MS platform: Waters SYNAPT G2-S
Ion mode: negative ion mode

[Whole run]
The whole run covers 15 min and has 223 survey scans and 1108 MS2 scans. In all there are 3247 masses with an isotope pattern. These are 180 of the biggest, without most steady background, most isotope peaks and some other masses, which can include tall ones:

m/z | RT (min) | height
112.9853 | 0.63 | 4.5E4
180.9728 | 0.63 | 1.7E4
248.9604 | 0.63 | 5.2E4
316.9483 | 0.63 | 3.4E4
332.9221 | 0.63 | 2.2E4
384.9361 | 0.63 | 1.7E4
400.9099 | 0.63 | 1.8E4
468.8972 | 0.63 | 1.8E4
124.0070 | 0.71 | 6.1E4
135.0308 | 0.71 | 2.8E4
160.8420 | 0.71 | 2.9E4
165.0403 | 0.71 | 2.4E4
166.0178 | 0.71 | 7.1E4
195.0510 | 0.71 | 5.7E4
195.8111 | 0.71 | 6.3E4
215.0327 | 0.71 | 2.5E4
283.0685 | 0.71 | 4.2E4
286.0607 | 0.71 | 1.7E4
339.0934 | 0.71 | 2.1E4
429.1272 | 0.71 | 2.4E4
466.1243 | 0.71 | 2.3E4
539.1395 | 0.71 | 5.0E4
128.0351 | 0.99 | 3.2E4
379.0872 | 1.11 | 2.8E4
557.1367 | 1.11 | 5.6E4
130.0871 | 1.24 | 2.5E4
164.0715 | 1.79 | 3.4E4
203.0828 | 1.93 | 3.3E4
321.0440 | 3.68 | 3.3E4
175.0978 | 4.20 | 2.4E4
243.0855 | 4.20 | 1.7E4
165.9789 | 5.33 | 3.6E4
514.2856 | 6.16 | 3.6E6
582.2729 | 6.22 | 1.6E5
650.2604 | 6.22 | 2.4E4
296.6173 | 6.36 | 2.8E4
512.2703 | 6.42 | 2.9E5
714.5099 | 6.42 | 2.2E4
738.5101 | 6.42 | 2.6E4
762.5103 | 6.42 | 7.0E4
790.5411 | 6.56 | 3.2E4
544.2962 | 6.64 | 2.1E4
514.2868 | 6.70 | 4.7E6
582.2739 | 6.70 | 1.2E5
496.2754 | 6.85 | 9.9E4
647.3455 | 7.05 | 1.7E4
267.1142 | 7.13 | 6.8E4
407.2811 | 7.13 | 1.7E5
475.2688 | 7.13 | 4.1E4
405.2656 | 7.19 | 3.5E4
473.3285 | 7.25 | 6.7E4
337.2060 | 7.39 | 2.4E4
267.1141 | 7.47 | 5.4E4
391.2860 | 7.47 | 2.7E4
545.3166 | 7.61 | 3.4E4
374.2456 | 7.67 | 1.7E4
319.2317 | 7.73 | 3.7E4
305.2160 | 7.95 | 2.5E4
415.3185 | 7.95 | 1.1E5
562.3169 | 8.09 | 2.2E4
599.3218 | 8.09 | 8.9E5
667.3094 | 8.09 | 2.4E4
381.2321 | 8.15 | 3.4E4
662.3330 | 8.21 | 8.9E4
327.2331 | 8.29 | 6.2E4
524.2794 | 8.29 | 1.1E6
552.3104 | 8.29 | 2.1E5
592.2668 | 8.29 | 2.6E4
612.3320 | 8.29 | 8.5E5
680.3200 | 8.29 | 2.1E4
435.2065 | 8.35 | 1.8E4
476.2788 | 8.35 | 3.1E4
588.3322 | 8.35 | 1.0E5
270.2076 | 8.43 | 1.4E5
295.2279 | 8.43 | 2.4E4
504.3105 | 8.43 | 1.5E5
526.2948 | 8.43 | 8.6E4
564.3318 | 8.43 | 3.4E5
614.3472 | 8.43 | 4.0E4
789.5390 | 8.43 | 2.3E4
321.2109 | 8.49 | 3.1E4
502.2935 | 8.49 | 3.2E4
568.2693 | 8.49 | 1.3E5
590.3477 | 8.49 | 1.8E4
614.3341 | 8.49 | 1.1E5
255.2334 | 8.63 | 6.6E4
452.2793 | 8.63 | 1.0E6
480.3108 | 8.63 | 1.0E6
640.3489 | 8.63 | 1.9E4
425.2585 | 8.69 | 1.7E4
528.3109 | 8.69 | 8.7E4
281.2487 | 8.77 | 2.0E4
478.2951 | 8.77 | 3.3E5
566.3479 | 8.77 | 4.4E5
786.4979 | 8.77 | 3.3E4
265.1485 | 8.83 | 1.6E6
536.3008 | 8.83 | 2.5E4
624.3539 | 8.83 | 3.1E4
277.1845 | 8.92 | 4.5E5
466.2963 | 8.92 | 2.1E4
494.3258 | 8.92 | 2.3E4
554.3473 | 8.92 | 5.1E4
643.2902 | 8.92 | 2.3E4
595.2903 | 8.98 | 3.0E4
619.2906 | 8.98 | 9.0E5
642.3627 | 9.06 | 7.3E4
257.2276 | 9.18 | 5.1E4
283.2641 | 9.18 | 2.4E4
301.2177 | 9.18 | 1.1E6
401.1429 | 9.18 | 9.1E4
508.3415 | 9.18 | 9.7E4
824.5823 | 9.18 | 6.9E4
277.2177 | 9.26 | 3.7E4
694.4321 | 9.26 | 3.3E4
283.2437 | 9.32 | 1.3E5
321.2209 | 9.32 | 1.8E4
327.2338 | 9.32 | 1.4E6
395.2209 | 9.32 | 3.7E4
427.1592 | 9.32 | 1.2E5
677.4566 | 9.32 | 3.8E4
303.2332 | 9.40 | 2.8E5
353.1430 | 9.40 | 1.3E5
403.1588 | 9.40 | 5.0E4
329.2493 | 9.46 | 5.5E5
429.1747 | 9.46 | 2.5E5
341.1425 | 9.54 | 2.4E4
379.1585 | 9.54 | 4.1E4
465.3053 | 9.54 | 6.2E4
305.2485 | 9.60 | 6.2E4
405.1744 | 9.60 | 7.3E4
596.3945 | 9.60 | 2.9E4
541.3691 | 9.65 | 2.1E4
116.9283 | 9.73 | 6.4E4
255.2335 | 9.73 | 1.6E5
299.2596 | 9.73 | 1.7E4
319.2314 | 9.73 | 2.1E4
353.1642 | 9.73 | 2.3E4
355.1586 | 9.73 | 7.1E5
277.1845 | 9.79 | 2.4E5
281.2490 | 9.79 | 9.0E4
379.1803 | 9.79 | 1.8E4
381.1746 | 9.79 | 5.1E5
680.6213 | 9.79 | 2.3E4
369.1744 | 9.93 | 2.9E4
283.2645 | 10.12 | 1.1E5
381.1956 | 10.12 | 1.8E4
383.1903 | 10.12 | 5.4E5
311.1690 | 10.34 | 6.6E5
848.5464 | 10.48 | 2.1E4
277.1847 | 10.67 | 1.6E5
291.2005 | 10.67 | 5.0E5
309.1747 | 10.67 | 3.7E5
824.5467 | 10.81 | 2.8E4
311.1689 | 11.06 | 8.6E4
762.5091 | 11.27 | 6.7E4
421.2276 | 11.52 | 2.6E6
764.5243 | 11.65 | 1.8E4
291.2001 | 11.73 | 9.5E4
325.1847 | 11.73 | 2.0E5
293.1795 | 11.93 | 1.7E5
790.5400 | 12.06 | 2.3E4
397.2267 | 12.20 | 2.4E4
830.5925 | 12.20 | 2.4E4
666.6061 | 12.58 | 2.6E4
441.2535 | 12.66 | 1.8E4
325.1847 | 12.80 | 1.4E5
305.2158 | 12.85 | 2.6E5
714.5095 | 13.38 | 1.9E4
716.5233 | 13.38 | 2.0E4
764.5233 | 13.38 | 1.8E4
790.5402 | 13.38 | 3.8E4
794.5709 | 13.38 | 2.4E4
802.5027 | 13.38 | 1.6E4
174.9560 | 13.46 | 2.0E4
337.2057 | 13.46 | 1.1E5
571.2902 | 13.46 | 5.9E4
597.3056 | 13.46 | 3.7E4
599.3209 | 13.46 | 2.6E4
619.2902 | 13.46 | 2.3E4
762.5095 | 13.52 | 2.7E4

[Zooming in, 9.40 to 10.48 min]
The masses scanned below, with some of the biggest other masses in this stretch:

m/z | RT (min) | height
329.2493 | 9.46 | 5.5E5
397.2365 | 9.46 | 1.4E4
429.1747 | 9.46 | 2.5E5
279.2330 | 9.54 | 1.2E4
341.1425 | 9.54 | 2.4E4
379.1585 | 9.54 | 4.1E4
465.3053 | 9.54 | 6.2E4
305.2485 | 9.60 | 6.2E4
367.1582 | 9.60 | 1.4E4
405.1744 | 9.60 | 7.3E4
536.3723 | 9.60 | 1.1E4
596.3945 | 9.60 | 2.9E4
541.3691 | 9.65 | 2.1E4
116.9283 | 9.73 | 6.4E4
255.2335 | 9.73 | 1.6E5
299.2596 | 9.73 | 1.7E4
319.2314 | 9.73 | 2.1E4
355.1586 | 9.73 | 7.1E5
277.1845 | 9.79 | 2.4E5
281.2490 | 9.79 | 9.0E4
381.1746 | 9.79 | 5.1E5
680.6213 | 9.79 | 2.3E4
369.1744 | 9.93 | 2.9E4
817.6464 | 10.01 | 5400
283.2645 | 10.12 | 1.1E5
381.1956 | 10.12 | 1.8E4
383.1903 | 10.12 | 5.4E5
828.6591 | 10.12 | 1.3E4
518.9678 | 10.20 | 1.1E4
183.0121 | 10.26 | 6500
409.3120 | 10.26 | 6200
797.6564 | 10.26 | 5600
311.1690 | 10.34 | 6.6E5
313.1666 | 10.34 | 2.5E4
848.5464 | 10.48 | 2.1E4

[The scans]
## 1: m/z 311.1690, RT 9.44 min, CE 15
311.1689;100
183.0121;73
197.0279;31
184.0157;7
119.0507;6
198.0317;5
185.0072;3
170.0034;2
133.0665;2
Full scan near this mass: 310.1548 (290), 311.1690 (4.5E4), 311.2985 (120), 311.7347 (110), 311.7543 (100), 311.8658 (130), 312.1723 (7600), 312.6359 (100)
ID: C17H27O3S-; most likely C17H28O3S as [M-H]-. No structure assigned. Likely class: Benzene and substituted derivatives.
Ranked candidates for C17H28O3S [M-H]-: 4-undecan-3-ylbenzenesulfonic acid, CCCCCCCCC(CC)c1ccc(S(=O)(=O)O)cc1, p=0.13; 4-undecan-6-ylbenzenesulfonic acid, CCCCCC(CCCCC)c1ccc(S(=O)(=O)O)cc1, p=0.11; C11-LAS, CCCCCCC(CCCC)c1ccc(S(=O)(=O)O)cc1, p=0.07; 4-undecan-2-ylbenzenesulfonic acid, CCCCCCCCCC(C)c1ccc(S(=O)(=O)O)cc1, p=0.07; something else, p=0.62
Peak assignments: m/z 119.0507 C8H7O-; m/z 183.0121 C8H7O3S-; m/z 197.0279 C9H9O3S-; m/z 311.1689 C17H27O3S- precursor

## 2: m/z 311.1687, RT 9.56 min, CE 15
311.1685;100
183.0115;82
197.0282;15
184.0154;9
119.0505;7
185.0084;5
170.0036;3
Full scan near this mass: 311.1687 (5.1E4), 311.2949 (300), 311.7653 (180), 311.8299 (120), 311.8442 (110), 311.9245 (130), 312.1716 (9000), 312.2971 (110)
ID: C17H27O3S-; most likely C17H28O3S as [M-H]-. No structure assigned. Likely class: Benzene and substituted derivatives.
Ranked candidates for C17H28O3S [M-H]-: 4-undecan-3-ylbenzenesulfonic acid, CCCCCCCCC(CC)c1ccc(S(=O)(=O)O)cc1, p=0.13; 4-undecan-6-ylbenzenesulfonic acid, CCCCCC(CCCCC)c1ccc(S(=O)(=O)O)cc1, p=0.11; C11-LAS, CCCCCCC(CCCC)c1ccc(S(=O)(=O)O)cc1, p=0.07; 4-undecan-2-ylbenzenesulfonic acid, CCCCCCCCCC(C)c1ccc(S(=O)(=O)O)cc1, p=0.07; something else, p=0.62
Peak assignments: m/z 119.0505 C8H7O-; m/z 183.0115 C8H7O3S-; m/z 197.0282 C9H9O3S-; m/z 311.1685 C17H27O3S- precursor

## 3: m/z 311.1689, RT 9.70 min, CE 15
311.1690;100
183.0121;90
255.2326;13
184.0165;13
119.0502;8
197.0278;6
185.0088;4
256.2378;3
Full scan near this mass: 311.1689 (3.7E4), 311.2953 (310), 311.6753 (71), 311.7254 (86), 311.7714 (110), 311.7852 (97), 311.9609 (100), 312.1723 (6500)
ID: C17H27O3S-; most likely C17H28O3S as [M-H]-. No structure assigned. Likely class: Benzene and substituted derivatives.
Ranked candidates for C17H28O3S [M-H]-: 4-undecan-3-ylbenzenesulfonic acid, CCCCCCCCC(CC)c1ccc(S(=O)(=O)O)cc1, p=0.13; 4-undecan-6-ylbenzenesulfonic acid, CCCCCC(CCCCC)c1ccc(S(=O)(=O)O)cc1, p=0.11; C11-LAS, CCCCCCC(CCCC)c1ccc(S(=O)(=O)O)cc1, p=0.07; 4-undecan-2-ylbenzenesulfonic acid, CCCCCCCCCC(C)c1ccc(S(=O)(=O)O)cc1, p=0.07; something else, p=0.62
Peak assignments: m/z 119.0502 C8H7O-; m/z 183.0121 C8H7O3S-; m/z 197.0278 C9H9O3S-; m/z 311.1690 C17H27O3S- precursor

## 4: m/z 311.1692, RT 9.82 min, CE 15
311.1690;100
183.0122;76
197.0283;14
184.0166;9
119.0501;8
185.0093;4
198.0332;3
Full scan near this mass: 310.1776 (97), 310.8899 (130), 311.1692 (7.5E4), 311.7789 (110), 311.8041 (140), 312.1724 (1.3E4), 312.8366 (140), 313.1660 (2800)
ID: C17H27O3S-; most likely C17H28O3S as [M-H]-. No structure assigned. Likely class: Benzene and substituted derivatives.
Ranked candidates for C17H28O3S [M-H]-: 4-undecan-3-ylbenzenesulfonic acid, CCCCCCCCC(CC)c1ccc(S(=O)(=O)O)cc1, p=0.13; 4-undecan-6-ylbenzenesulfonic acid, CCCCCC(CCCCC)c1ccc(S(=O)(=O)O)cc1, p=0.11; C11-LAS, CCCCCCC(CCCC)c1ccc(S(=O)(=O)O)cc1, p=0.07; 4-undecan-2-ylbenzenesulfonic acid, CCCCCCCCCC(C)c1ccc(S(=O)(=O)O)cc1, p=0.07; something else, p=0.62
Peak assignments: m/z 119.0501 C8H7O-; m/z 183.0122 C8H7O3S-; m/z 197.0283 C9H9O3S-; m/z 311.1690 C17H27O3S- precursor

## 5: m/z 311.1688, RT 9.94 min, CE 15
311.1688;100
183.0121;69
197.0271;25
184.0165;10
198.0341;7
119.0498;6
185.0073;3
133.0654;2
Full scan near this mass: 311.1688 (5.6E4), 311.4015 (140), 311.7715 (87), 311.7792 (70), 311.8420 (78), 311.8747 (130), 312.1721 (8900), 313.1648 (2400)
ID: C17H27O3S-; most likely C17H28O3S as [M-H]-. No structure assigned. Likely class: Benzene and substituted derivatives.
Ranked candidates for C17H28O3S [M-H]-: 4-undecan-3-ylbenzenesulfonic acid, CCCCCCCCC(CC)c1ccc(S(=O)(=O)O)cc1, p=0.05; 4-undecan-6-ylbenzenesulfonic acid, CCCCCC(CCCCC)c1ccc(S(=O)(=O)O)cc1, p=0.05; C11-LAS, CCCCCCC(CCCC)c1ccc(S(=O)(=O)O)cc1, p=0.04; 4-undecan-4-ylbenzenesulfonic acid, CCCCCCCC(CCC)c1ccc(S(=O)(=O)O)cc1 (in silico), p=0.03; something else, p=0.83
Peak assignments: m/z 119.0498 C8H7O-; m/z 183.0121 C8H7O3S-; m/z 197.0271 C9H9O3S-; m/z 311.1688 C17H27O3S- precursor

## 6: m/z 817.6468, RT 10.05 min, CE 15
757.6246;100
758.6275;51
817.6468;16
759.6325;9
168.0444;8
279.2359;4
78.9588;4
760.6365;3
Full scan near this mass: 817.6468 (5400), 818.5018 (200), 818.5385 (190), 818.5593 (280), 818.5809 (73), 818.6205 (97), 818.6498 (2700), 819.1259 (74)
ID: [M+HCOO]- of SM 39:1;O2, C44H89N2O6P (rule-based lipid annotation). Sum composition; the individual chains are not resolved.
Peak assignments: m/z 757.6246 C43H86N2O6P- (C2H4O2 lost); m/z 817.6468 C45H90N2O8P- precursor

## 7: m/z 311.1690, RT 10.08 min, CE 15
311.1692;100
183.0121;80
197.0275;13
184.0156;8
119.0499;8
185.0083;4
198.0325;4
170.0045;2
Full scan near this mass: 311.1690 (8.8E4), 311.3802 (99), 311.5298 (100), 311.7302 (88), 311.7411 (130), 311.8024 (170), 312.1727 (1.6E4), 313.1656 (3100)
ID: C17H27O3S-; most likely C17H28O3S as [M-H]-. No structure assigned. Likely class: Benzene and substituted derivatives.
Ranked candidates for C17H28O3S [M-H]-: 4-undecan-3-ylbenzenesulfonic acid, CCCCCCCCC(CC)c1ccc(S(=O)(=O)O)cc1, p=0.13; 4-undecan-6-ylbenzenesulfonic acid, CCCCCC(CCCCC)c1ccc(S(=O)(=O)O)cc1, p=0.11; C11-LAS, CCCCCCC(CCCC)c1ccc(S(=O)(=O)O)cc1, p=0.07; 4-undecan-2-ylbenzenesulfonic acid, CCCCCCCCCC(C)c1ccc(S(=O)(=O)O)cc1, p=0.07; something else, p=0.62
Peak assignments: m/z 119.0499 C8H7O-; m/z 183.0121 C8H7O3S-; m/z 197.0275 C9H9O3S-; m/z 311.1692 C17H27O3S- precursor

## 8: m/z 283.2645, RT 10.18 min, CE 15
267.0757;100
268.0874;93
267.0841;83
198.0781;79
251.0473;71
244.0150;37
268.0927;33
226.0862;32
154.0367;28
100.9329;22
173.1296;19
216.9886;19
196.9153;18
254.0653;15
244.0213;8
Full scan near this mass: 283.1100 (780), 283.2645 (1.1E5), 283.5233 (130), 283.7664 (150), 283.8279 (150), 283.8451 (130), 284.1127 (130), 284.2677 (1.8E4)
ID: Best ion formula, uncertain: C18H35O2-. Some main peaks are unassigned, so the spectrum may be mixed.

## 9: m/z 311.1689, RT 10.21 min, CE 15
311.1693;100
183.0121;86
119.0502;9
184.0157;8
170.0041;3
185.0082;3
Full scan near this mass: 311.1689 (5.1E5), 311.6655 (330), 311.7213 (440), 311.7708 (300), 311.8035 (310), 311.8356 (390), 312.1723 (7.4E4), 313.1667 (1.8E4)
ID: C17H27O3S-; most likely C17H28O3S as [M-H]-. No structure assigned. Likely class: Benzene and substituted derivatives.
Ranked candidates for C17H28O3S [M-H]-: 4-undecan-3-ylbenzenesulfonic acid, CCCCCCCCC(CC)c1ccc(S(=O)(=O)O)cc1, p=0.13; 4-undecan-6-ylbenzenesulfonic acid, CCCCCC(CCCCC)c1ccc(S(=O)(=O)O)cc1, p=0.11; C11-LAS, CCCCCCC(CCCC)c1ccc(S(=O)(=O)O)cc1, p=0.07; 4-undecan-2-ylbenzenesulfonic acid, CCCCCCCCCC(C)c1ccc(S(=O)(=O)O)cc1, p=0.07; something else, p=0.62
Peak assignments: m/z 119.0502 C8H7O-; m/z 183.0121 C8H7O3S-; m/z 311.1693 C17H27O3S- precursor

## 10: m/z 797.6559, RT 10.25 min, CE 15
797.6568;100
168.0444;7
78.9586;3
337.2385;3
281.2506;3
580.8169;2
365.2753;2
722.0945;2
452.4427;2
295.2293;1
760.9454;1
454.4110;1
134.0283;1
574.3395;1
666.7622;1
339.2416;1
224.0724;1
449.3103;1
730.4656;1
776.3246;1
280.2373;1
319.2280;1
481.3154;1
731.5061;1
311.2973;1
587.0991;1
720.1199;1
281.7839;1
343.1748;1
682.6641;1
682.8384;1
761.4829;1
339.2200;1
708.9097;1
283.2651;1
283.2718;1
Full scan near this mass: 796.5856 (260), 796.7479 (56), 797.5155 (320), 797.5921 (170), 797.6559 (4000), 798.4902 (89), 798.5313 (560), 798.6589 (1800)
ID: Best ion formula, uncertain: C46H90N2O6P-. A better scan would help confirm this.

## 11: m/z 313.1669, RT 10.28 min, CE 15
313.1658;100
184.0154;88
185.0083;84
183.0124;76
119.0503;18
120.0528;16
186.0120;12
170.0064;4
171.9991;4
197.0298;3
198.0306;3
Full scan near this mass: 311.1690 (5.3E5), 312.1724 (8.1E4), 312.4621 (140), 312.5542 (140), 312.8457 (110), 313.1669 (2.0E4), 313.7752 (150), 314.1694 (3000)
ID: Composition C17H27O3S-; not identified further. The selected precursor is its M+2 isotope peak.

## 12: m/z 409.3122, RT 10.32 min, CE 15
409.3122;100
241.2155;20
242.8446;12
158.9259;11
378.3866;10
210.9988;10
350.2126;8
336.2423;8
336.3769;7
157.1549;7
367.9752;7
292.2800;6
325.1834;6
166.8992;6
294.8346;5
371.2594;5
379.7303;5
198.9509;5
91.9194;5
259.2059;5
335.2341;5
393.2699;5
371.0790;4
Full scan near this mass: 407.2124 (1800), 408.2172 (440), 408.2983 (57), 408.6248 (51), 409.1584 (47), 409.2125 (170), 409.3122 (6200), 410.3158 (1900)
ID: Best ion formula, uncertain: C28H41O2-. A better scan would help confirm this.

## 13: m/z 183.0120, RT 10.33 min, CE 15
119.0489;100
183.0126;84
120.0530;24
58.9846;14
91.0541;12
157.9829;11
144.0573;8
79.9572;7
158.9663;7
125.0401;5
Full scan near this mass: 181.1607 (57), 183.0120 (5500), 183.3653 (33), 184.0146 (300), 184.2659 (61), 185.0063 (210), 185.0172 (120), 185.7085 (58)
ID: This mass peaks at the same time as that of scan 1, which has this ion among its fragments, so it may be a piece broken off in the ion source. From this scan alone: Composition C8H7O3S-; not identified further. May be an in-source fragment.

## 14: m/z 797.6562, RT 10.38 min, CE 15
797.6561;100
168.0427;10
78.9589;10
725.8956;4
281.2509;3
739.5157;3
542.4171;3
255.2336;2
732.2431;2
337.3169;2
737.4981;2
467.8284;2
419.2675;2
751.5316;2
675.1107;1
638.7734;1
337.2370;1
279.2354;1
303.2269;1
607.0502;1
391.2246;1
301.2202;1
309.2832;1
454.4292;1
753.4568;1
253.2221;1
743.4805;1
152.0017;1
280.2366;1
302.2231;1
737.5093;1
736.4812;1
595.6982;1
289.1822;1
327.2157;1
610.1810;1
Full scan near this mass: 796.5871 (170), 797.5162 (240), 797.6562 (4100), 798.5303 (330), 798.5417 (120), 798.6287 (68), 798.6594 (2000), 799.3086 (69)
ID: C46H90N2O6P-; most likely C46H91N2O6P as [M-H]-. No structure assigned.

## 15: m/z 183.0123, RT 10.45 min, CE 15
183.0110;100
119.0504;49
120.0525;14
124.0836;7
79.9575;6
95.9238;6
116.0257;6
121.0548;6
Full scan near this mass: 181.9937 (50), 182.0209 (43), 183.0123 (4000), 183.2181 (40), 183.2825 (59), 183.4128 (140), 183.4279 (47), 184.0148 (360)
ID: This mass peaks at the same time as that of scan 1, which has this ion among its fragments, so it may be a piece formed before the scan. From this scan alone: Composition C8H7O3S-; not identified further. May be an in-source fragment.
Peak assignments: m/z 119.0504 C8H7O- (O2S lost); m/z 183.0110 C8H7O3S- precursor

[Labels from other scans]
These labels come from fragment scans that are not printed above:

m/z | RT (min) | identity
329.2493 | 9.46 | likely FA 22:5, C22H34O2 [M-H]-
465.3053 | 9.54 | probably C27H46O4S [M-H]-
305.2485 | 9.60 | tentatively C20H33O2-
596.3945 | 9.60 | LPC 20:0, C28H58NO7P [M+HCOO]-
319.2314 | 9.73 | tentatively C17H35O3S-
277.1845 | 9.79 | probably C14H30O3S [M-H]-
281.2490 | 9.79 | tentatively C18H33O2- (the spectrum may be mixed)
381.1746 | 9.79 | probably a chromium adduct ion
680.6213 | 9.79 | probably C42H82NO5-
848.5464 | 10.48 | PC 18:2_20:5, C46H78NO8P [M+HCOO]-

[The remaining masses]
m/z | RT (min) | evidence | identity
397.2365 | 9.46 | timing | probably [M-H+HCOONa]- of the molecule that gives 329.2493 (likely FA 22:5)
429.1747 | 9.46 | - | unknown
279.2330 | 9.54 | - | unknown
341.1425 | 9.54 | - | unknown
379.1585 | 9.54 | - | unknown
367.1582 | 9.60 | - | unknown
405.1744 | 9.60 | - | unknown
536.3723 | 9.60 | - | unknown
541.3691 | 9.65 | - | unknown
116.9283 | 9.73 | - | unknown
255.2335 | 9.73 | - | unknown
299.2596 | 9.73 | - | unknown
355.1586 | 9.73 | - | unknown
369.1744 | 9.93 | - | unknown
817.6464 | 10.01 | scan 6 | SM 39:1;O2, C44H89N2O6P [M+HCOO]-
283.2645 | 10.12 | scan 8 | tentatively C18H35O2- (the spectrum may be mixed)
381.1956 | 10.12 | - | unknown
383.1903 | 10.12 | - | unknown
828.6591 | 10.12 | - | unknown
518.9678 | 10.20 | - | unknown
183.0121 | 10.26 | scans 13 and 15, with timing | C8H7O3S-, probably an in-source fragment of the molecule that gives 311.1690 (C17H28O3S)
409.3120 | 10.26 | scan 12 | tentatively C28H41O2-
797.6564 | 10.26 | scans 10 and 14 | probably C46H91N2O6P [M-H]-
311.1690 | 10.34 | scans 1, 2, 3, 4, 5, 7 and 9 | probably C17H28O3S [M-H]-
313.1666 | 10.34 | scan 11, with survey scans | probably an isotope peak of 311.1690

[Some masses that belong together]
- At 9.46 min, 2 masses probably come from one molecule, likely FA 22:5 (C22H34O2): 329.2493 [M-H]- and 397.2365 [M-H+HCOONa]-.
- At 10.34 min, 2 masses probably come from one molecule, C17H28O3S: 311.1690 [M-H]- and 183.0121 fragment.